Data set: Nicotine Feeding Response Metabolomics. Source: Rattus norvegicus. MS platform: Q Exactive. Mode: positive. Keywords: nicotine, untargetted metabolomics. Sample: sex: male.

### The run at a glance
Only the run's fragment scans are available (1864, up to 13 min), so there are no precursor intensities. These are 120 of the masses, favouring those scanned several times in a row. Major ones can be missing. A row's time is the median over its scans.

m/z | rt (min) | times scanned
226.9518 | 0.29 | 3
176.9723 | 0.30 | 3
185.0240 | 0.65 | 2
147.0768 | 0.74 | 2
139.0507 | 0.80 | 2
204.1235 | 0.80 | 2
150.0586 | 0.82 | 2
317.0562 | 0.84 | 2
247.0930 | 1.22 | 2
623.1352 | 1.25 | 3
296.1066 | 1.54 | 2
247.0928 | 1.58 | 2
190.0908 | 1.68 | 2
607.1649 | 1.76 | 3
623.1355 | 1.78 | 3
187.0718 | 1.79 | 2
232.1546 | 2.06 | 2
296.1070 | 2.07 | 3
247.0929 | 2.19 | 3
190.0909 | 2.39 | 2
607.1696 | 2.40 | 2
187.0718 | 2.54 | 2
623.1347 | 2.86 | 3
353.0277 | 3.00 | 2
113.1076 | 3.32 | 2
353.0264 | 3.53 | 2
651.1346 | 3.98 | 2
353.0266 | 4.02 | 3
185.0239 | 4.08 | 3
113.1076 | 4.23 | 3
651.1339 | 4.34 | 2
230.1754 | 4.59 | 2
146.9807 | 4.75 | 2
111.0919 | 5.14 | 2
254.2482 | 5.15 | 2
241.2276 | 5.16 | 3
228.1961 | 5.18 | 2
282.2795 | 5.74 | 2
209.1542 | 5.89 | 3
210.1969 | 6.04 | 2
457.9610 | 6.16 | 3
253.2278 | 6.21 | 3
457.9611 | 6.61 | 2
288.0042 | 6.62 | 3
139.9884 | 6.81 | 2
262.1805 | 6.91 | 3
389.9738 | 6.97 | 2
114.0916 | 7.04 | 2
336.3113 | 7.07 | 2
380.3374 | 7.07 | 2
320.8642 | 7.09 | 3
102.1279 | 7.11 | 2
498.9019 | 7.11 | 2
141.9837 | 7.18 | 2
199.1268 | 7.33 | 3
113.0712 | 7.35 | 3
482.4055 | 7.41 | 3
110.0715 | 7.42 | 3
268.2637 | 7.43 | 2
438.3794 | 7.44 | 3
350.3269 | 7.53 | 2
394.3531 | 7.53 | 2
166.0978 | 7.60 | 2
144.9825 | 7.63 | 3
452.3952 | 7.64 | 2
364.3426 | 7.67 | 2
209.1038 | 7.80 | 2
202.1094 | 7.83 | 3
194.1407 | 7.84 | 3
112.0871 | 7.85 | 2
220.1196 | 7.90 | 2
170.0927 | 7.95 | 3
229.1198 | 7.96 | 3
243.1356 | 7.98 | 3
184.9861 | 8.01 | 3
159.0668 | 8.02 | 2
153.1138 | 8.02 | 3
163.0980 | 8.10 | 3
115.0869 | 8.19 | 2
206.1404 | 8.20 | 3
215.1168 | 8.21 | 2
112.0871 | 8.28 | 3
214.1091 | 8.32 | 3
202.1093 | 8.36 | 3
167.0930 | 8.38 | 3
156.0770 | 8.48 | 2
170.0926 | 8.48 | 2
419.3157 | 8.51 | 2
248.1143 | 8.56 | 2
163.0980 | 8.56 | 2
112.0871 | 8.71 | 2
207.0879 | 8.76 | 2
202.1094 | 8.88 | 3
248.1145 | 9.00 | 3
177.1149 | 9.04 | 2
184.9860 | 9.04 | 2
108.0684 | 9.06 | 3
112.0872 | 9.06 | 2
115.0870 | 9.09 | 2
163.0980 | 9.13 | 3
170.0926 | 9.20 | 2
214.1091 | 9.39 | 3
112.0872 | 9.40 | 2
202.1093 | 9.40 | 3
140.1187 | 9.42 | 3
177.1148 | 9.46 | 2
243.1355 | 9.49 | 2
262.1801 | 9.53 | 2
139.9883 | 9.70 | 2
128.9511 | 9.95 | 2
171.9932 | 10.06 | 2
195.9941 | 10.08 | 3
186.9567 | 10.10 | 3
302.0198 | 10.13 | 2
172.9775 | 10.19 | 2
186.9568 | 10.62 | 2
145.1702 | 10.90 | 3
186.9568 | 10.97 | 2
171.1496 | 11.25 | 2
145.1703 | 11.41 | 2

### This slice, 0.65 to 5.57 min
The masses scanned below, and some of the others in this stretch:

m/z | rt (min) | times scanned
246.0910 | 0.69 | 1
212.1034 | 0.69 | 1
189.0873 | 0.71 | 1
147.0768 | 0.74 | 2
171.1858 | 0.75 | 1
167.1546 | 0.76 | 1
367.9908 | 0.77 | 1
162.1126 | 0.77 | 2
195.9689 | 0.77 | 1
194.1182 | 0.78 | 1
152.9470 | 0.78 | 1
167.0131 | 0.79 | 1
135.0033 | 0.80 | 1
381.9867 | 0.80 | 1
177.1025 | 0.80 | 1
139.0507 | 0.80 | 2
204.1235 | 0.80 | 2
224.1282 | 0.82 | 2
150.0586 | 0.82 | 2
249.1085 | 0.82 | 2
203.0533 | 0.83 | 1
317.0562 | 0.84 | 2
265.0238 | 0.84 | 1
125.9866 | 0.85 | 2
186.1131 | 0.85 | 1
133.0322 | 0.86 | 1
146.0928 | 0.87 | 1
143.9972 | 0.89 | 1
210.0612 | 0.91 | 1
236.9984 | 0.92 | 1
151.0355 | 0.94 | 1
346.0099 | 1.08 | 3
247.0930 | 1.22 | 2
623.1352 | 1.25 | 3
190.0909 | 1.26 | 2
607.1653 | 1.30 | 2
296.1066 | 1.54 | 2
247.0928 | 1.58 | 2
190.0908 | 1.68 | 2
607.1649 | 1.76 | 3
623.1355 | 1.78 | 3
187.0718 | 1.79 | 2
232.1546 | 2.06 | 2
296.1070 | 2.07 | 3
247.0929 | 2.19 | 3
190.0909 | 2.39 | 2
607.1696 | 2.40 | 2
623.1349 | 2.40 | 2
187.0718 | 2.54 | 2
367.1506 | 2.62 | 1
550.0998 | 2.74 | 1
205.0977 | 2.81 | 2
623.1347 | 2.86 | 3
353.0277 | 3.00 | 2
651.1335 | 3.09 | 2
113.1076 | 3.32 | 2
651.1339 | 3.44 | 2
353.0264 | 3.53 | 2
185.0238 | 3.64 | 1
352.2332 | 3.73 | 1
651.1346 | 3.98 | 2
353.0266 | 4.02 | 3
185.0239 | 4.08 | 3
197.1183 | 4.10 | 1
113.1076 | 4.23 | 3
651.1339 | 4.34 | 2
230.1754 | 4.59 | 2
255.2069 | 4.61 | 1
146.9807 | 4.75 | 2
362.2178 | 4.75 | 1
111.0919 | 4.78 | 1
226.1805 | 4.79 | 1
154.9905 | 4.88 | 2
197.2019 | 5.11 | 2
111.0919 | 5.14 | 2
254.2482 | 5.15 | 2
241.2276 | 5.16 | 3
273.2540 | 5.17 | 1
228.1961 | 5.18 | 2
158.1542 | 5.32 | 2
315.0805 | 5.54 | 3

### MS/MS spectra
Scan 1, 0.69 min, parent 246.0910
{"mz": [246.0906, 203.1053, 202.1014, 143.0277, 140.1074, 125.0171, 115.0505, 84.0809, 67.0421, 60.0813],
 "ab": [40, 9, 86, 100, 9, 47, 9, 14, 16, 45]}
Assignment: Ion C9H16N3O3S+, likely [M]+ of C9H16N3O3S; structure open. Class: Carboxylic acids and derivatives.
Annotated peaks:
  60.0813 = C3H10N+
  84.0809 = C5H10N+
  115.0505 = C4H7N2O2+
  125.0171 = C5H5N2S+
  140.1074 = C8H14NO+
  143.0277 = C5H7N2OS+
  202.1014 = C8H16N3OS+ loss of CO2
  246.0906 = C9H16N3O3S+ (precursor)
Structure candidates, most likely first:
  C[N+](C)(C)C(C(=O)[O-])C(O)c1c[nH]c(=S)[nH]1 as [M+H]+: 0.27
  C[N+](C)(C)C(Cc1cnc(SO)[nH]1)C(=O)O as [M]+: 0.21
  other: 0.52

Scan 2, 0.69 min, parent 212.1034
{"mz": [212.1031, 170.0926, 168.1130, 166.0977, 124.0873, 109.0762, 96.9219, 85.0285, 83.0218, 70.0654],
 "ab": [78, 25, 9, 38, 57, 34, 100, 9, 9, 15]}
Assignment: Tentatively N-Acetyl-3-methylhistidine, CC(=O)NC(Cc1cncn1C)C(=O)O (C9H13N3O3, [M+H]+). Class: Carboxylic acids and derivatives.
Annotated peaks:
  70.0654 = C4H8N+
  85.0285 = C4H5O2+
  109.0762 = C6H9N2+
  124.0873 = C6H10N3+ loss of C3H4O3
  166.0977 = C8H12N3O+ loss of CH2O2
  168.1130 = C8H14N3O+ loss of CO2
  170.0926 = C7H12N3O2+ loss of C2H2O
  212.1031 = C9H14N3O3+ (precursor)
Structure candidates for C9H13N3O3 [M+H]+, most likely first:
  N-Acetyl-3-methylhistidine, CC(=O)NC(Cc1cncn1C)C(=O)O: 0.54
  N-Acetyl-1-methyl-histidine, CC(=O)NC(Cc1cn(C)cn1)C(=O)O: 0.13
  other: 0.33

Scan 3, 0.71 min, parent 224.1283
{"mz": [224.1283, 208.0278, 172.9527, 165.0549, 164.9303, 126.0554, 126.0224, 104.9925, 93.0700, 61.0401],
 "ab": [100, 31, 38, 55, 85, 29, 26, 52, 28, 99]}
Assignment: Tentative composition C12H18NO3+. This scan alone may not settle the call. Much of the strong signal is not assigned to this ion.

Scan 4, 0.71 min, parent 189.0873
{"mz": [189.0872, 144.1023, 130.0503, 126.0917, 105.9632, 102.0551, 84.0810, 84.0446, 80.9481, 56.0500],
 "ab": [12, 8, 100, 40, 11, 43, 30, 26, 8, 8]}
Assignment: Ion C7H13N2O4+, likely [M+H]+ of C7H12N2O4; structure open. Class: Carboxylic acids and derivatives.
Annotated peaks:
  56.0500 = C3H6N+
  84.0446 = C4H6NO+
  84.0810 = C5H10N+
  102.0551 = C4H8NO2+ loss of C3H5NO2
  130.0503 = C5H8NO3+ loss of C2H5NO
  189.0872 = C7H13N2O4+ (precursor)
Structure candidates for C7H12N2O4 [M+H]+, most likely first:
  Aceglutamide, CC(=O)NC(CCC(N)=O)C(=O)O: 0.28
  other: 0.72

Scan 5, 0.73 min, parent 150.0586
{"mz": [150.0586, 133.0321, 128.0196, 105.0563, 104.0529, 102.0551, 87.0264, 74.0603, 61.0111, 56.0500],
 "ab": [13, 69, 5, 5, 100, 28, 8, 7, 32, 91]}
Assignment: [M+H]+ of Methionine (C5H11NO2S); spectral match. C(N)(CCSC)C(=O)O. (Carboxylic acids and derivatives).
Annotated peaks:
  56.0500 = C3H6N+ loss of C2H6O2S
  61.0111 = C2H5S+ loss of C3H7NO2
  74.0603 = C3H8NO+ loss of C2H4OS
  87.0264 = C4H7S+ loss of CH5NO2
  102.0551 = C4H8NO2+ loss of CH4S
  104.0529 = C4H10NS+ loss of CH2O2
  133.0321 = C5H9O2S+ loss of NH3
  150.0586 = C5H12NO2S+ (precursor)

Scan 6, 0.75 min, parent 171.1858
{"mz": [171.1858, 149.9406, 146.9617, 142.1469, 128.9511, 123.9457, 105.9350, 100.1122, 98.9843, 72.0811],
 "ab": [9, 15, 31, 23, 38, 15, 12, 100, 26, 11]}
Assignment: Ion C10H23N2+, likely [M+H]+ of C10H22N2; structure open. Much of the strong signal is not assigned to this ion.

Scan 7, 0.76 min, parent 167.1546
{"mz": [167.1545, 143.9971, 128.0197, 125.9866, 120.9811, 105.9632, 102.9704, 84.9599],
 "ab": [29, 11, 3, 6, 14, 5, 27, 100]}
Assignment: Tentative composition C10H19N2+. This spectrum alone may not be enough to confirm it. Much of the strong signal is not assigned to this ion.

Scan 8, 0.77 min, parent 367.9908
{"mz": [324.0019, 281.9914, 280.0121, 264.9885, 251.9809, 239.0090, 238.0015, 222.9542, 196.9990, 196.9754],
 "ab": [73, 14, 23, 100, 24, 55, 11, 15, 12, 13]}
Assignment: Reads as metal adduct ion.

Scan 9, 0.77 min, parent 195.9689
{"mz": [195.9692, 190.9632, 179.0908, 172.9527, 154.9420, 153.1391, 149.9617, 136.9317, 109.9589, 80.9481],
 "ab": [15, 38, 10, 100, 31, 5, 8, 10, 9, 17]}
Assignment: Reads as inorganic or metal-containing ion.

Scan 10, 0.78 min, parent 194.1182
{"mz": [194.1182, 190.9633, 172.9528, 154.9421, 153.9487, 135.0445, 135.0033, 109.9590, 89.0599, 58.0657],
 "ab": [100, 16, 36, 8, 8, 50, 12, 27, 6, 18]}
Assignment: Tentative composition C11H16NO2+.

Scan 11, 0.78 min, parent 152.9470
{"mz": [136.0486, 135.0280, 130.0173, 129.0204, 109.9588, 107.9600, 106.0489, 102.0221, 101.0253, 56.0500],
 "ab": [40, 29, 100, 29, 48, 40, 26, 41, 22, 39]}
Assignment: Not annotated.

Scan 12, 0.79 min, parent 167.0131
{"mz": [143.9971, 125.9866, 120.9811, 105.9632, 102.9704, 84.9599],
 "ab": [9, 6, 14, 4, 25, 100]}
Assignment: Reads as inorganic or metal-containing ion.

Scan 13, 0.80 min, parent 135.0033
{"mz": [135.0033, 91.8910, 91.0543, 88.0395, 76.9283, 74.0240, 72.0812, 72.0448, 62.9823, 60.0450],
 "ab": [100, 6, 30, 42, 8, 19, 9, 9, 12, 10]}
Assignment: Unassigned.

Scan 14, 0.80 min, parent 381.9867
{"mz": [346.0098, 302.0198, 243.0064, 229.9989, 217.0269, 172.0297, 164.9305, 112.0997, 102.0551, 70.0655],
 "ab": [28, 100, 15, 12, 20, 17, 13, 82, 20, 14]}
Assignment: Likely iron adduct ion: FeC13H12NO9+.

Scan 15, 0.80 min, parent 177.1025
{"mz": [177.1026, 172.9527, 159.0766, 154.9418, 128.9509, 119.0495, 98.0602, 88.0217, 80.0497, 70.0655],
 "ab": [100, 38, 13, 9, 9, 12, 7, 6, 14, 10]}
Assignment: Tentative composition C10H13N2O+.

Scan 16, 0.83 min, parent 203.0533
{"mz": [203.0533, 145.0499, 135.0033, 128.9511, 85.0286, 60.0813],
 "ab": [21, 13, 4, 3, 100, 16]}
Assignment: Tentative composition C6H12NaO6+.
Annotated peaks:
  85.0286 = C4H5O2+
  145.0499 = C6H9O4+
  203.0533 = C6H12NaO6+ (precursor)

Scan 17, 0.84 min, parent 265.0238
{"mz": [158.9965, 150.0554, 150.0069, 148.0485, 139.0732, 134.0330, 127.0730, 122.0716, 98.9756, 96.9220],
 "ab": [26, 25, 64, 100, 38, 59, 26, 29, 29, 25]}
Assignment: No confident match or formula.

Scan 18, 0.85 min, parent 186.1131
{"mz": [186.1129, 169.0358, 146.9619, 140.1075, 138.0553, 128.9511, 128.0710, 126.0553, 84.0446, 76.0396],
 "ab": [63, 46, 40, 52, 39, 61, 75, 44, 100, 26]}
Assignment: Tentative composition C9H16NO3+.
Annotated peaks:
  76.0396 = C2H6NO2+
  84.0446 = C4H6NO+
  126.0553 = C6H8NO2+ loss of C3H8O
  128.0710 = C6H10NO2+ loss of C3H6O
  138.0553 = C7H8NO2+
  140.1075 = C8H14NO+ loss of CH2O2
  186.1129 = C9H16NO3+ (precursor)

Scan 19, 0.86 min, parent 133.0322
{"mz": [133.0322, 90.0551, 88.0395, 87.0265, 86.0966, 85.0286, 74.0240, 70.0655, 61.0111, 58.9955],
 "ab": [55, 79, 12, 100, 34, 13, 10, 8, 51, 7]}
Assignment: Elutes with scan 5, and the two masses fit one molecule, C5H11NO2S, as [M+H]+ there and [M+H-NH3]+ here. From this scan alone: Precursor loses CH2O2 to 87.0265, CH4S to 85.0286. By mass alone: 85.0286 C4H5O2+.

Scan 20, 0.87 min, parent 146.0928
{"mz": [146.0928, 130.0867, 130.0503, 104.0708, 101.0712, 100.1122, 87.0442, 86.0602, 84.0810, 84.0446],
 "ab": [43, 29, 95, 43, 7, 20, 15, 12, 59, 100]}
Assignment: Ion C5H12N3O2+, likely [M+H]+ of C5H11N3O2; structure open.

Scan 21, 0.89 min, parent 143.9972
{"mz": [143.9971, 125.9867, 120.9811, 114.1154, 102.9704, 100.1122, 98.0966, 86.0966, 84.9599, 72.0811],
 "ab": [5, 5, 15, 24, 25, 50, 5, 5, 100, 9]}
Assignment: No annotation.

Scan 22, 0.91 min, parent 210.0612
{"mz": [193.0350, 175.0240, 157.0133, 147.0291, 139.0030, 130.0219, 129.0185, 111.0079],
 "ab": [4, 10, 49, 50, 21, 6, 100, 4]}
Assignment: [M+NH4]+, C6H8O7, O=C(O)CC(O)(CC(=O)O)C(=O)O, Citric acid [level 2].
Annotated peaks:
  111.0079 = C5H3O3+
  129.0185 = C5H5O4+
  147.0291 = C5H7O5+ loss of CH5NO2
  157.0133 = C6H5O5+ loss of 2 H2O + NH3
  175.0240 = C6H7O6+ loss of H2O + NH3
  193.0350 = C6H9O7+ loss of NH3

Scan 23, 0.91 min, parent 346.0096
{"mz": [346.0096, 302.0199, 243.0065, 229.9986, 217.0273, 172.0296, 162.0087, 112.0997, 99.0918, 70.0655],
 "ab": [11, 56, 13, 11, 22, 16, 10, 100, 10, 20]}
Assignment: Precursor loses CO2 to 302.0199. By mass alone: 99.0918 C5H11N2+, 70.0655 C4H8N+.

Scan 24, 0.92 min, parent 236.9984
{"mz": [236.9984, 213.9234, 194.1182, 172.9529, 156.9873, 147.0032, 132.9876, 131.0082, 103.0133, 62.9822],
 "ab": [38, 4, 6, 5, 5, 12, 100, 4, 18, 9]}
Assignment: Elutes with scan 22, and the two masses fit one molecule, C6H8O7, as [M+NH4]+ there and [M+2Na-H]+ here. From this scan alone: Reads as inorganic or metal-containing ion. This scan alone may not settle the call.

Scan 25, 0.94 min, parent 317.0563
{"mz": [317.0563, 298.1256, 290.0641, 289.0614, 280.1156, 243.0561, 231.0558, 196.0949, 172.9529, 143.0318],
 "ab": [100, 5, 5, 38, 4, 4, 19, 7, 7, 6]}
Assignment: Precursor loses CO to 289.0614, C2H2O3 to 243.0561, C3H2O3 to 231.0558.

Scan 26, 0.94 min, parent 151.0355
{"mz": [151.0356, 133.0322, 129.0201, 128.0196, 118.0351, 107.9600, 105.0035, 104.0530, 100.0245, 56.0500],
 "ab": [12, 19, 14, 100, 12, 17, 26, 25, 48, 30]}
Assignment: Likely magnesium adduct ion: MgC5H7N2O2+. This scan alone may not settle the call.

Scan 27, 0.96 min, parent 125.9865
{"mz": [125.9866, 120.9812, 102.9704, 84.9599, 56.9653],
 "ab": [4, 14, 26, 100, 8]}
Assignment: Likely calcium adduct ion: CaC3H4NO2+.

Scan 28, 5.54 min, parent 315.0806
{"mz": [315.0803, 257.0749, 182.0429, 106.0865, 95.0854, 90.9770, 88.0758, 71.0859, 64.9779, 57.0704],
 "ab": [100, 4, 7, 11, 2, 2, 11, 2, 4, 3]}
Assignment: Likely EDTA, O=C(O)CN(CCN(CC(=O)O)CC(=O)O)CC(=O)O (C10H16N2O8, [M+Na]+). Class: Carboxylic acids and derivatives.
Annotated peaks:
  57.0704 = C4H9+
  71.0859 = C5H11+
  88.0758 = C4H10NO+
  95.0854 = C7H11+
  106.0865 = C4H12NO2+
  182.0429 = C6H9NNaO4+
  257.0749 = C8H14N2NaO6+ loss of C2H2O2
  315.0803 = C10H16N2NaO8+ (precursor)
Structure candidates for C10H16N2O8 [M+Na]+, most likely first:
  EDTA, O=C(O)CN(CCN(CC(=O)O)CC(=O)O)CC(=O)O: 0.78
  O=CC(O)N(CCN(CC(=O)O)CC(=O)O)CC(=O)O: 0.05
  C=COON(CCN(CC(=O)O)CC(=O)O)OOC=C: 0.04
  other: 0.13

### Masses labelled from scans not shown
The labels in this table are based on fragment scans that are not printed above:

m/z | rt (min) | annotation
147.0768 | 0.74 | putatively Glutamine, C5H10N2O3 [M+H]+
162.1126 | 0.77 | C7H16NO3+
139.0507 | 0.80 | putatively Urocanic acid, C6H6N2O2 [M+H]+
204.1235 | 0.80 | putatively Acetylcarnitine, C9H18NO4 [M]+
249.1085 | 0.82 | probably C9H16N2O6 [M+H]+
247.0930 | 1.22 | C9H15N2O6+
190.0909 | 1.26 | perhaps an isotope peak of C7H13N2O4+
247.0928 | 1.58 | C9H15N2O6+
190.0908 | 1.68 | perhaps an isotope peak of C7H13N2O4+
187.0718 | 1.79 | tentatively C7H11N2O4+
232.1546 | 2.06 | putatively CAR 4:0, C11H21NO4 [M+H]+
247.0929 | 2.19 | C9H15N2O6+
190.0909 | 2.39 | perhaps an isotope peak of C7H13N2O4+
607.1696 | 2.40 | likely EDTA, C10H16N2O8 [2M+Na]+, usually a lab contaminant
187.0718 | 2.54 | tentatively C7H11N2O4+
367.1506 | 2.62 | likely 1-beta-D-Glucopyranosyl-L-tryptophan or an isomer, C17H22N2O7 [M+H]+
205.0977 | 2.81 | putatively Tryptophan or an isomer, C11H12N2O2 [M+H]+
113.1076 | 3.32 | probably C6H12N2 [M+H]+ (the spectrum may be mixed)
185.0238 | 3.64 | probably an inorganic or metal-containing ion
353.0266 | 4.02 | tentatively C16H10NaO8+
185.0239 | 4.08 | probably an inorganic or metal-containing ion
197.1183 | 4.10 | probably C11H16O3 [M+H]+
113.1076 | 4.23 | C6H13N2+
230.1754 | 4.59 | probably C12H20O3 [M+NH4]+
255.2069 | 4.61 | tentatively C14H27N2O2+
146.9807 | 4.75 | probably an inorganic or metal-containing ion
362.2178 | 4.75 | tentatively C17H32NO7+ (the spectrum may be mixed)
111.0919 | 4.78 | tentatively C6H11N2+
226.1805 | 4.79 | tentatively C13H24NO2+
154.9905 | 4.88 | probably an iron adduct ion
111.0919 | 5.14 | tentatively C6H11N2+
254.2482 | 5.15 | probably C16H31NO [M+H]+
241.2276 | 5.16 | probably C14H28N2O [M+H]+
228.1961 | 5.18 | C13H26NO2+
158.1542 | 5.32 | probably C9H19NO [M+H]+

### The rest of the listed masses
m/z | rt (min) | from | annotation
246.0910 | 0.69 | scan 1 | probably C9H16N3O3S [M]+
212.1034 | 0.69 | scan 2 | tentatively N-Acetyl-3-methylhistidine, C9H13N3O3 [M+H]+
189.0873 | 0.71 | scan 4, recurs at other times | probably C7H12N2O4 [M+H]+ (perhaps background, or a peak's tail)
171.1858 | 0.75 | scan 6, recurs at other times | probably C10H22N2 [M+H]+ (the spectrum may be mixed) (perhaps background, or a peak's tail)
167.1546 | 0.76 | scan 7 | tentatively C10H19N2+ (the spectrum may be mixed)
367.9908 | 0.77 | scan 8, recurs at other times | probably a metal adduct ion (perhaps background, or a peak's tail)
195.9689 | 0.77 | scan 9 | probably an inorganic or metal-containing ion
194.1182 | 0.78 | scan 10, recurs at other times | tentatively C11H16NO2+ (perhaps background, or a peak's tail)
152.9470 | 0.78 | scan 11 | unassigned
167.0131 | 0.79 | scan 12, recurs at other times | probably an inorganic or metal-containing ion (perhaps background, or a peak's tail)
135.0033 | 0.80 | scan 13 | unassigned
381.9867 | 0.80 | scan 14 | probably an iron adduct ion
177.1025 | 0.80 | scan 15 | tentatively C10H13N2O+
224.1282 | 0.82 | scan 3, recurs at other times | tentatively C12H18NO3+ (the spectrum may be mixed) (perhaps background, or a peak's tail)
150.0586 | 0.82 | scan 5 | putatively Methionine, C5H11NO2S [M+H]+
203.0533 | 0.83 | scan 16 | tentatively C6H12NaO6+
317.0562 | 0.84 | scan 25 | unassigned
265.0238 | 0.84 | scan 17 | unassigned
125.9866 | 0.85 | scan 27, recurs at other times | probably a calcium adduct ion (perhaps background, or a peak's tail)
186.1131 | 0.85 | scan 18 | tentatively C9H16NO3+
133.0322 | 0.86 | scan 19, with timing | probably [M+H-NH3]+ of the molecule that gives 150.0586 (putatively Methionine)
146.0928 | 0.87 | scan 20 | probably C5H11N3O2 [M+H]+
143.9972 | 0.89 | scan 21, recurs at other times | unassigned (perhaps background, or a peak's tail)
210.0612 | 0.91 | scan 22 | putatively Citric acid, C6H8O7 [M+NH4]+
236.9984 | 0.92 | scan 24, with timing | probably [M+2Na-H]+ of the molecule that gives 210.0612 (putatively Citric acid)
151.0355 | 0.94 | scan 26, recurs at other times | probably a magnesium adduct ion (perhaps background, or a peak's tail)
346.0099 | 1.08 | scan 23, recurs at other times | unassigned (perhaps background, or a peak's tail)
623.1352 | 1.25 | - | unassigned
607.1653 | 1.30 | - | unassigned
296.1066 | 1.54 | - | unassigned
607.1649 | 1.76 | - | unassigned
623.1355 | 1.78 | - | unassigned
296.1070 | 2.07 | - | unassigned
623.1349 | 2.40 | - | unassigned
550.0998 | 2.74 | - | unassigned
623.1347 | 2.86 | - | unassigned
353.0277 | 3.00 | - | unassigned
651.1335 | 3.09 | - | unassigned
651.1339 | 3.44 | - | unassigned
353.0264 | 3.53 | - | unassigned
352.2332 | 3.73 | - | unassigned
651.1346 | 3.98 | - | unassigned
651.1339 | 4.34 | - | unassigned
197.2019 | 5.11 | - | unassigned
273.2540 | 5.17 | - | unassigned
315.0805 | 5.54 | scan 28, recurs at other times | likely EDTA, C10H16N2O8 [M+Na]+, usually a lab contaminant (perhaps background, or a peak's tail)

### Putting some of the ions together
- At 0.82 min, 2 masses probably come from one molecule, putatively Methionine (C5H11NO2S): 150.0586 [M+H]+ and 133.0322 [M+H-NH3]+.
- At 0.91 min, 2 masses probably come from one molecule, putatively Citric acid (C6H8O7): 210.0612 [M+NH4]+ and 236.9984 [M+2Na-H]+.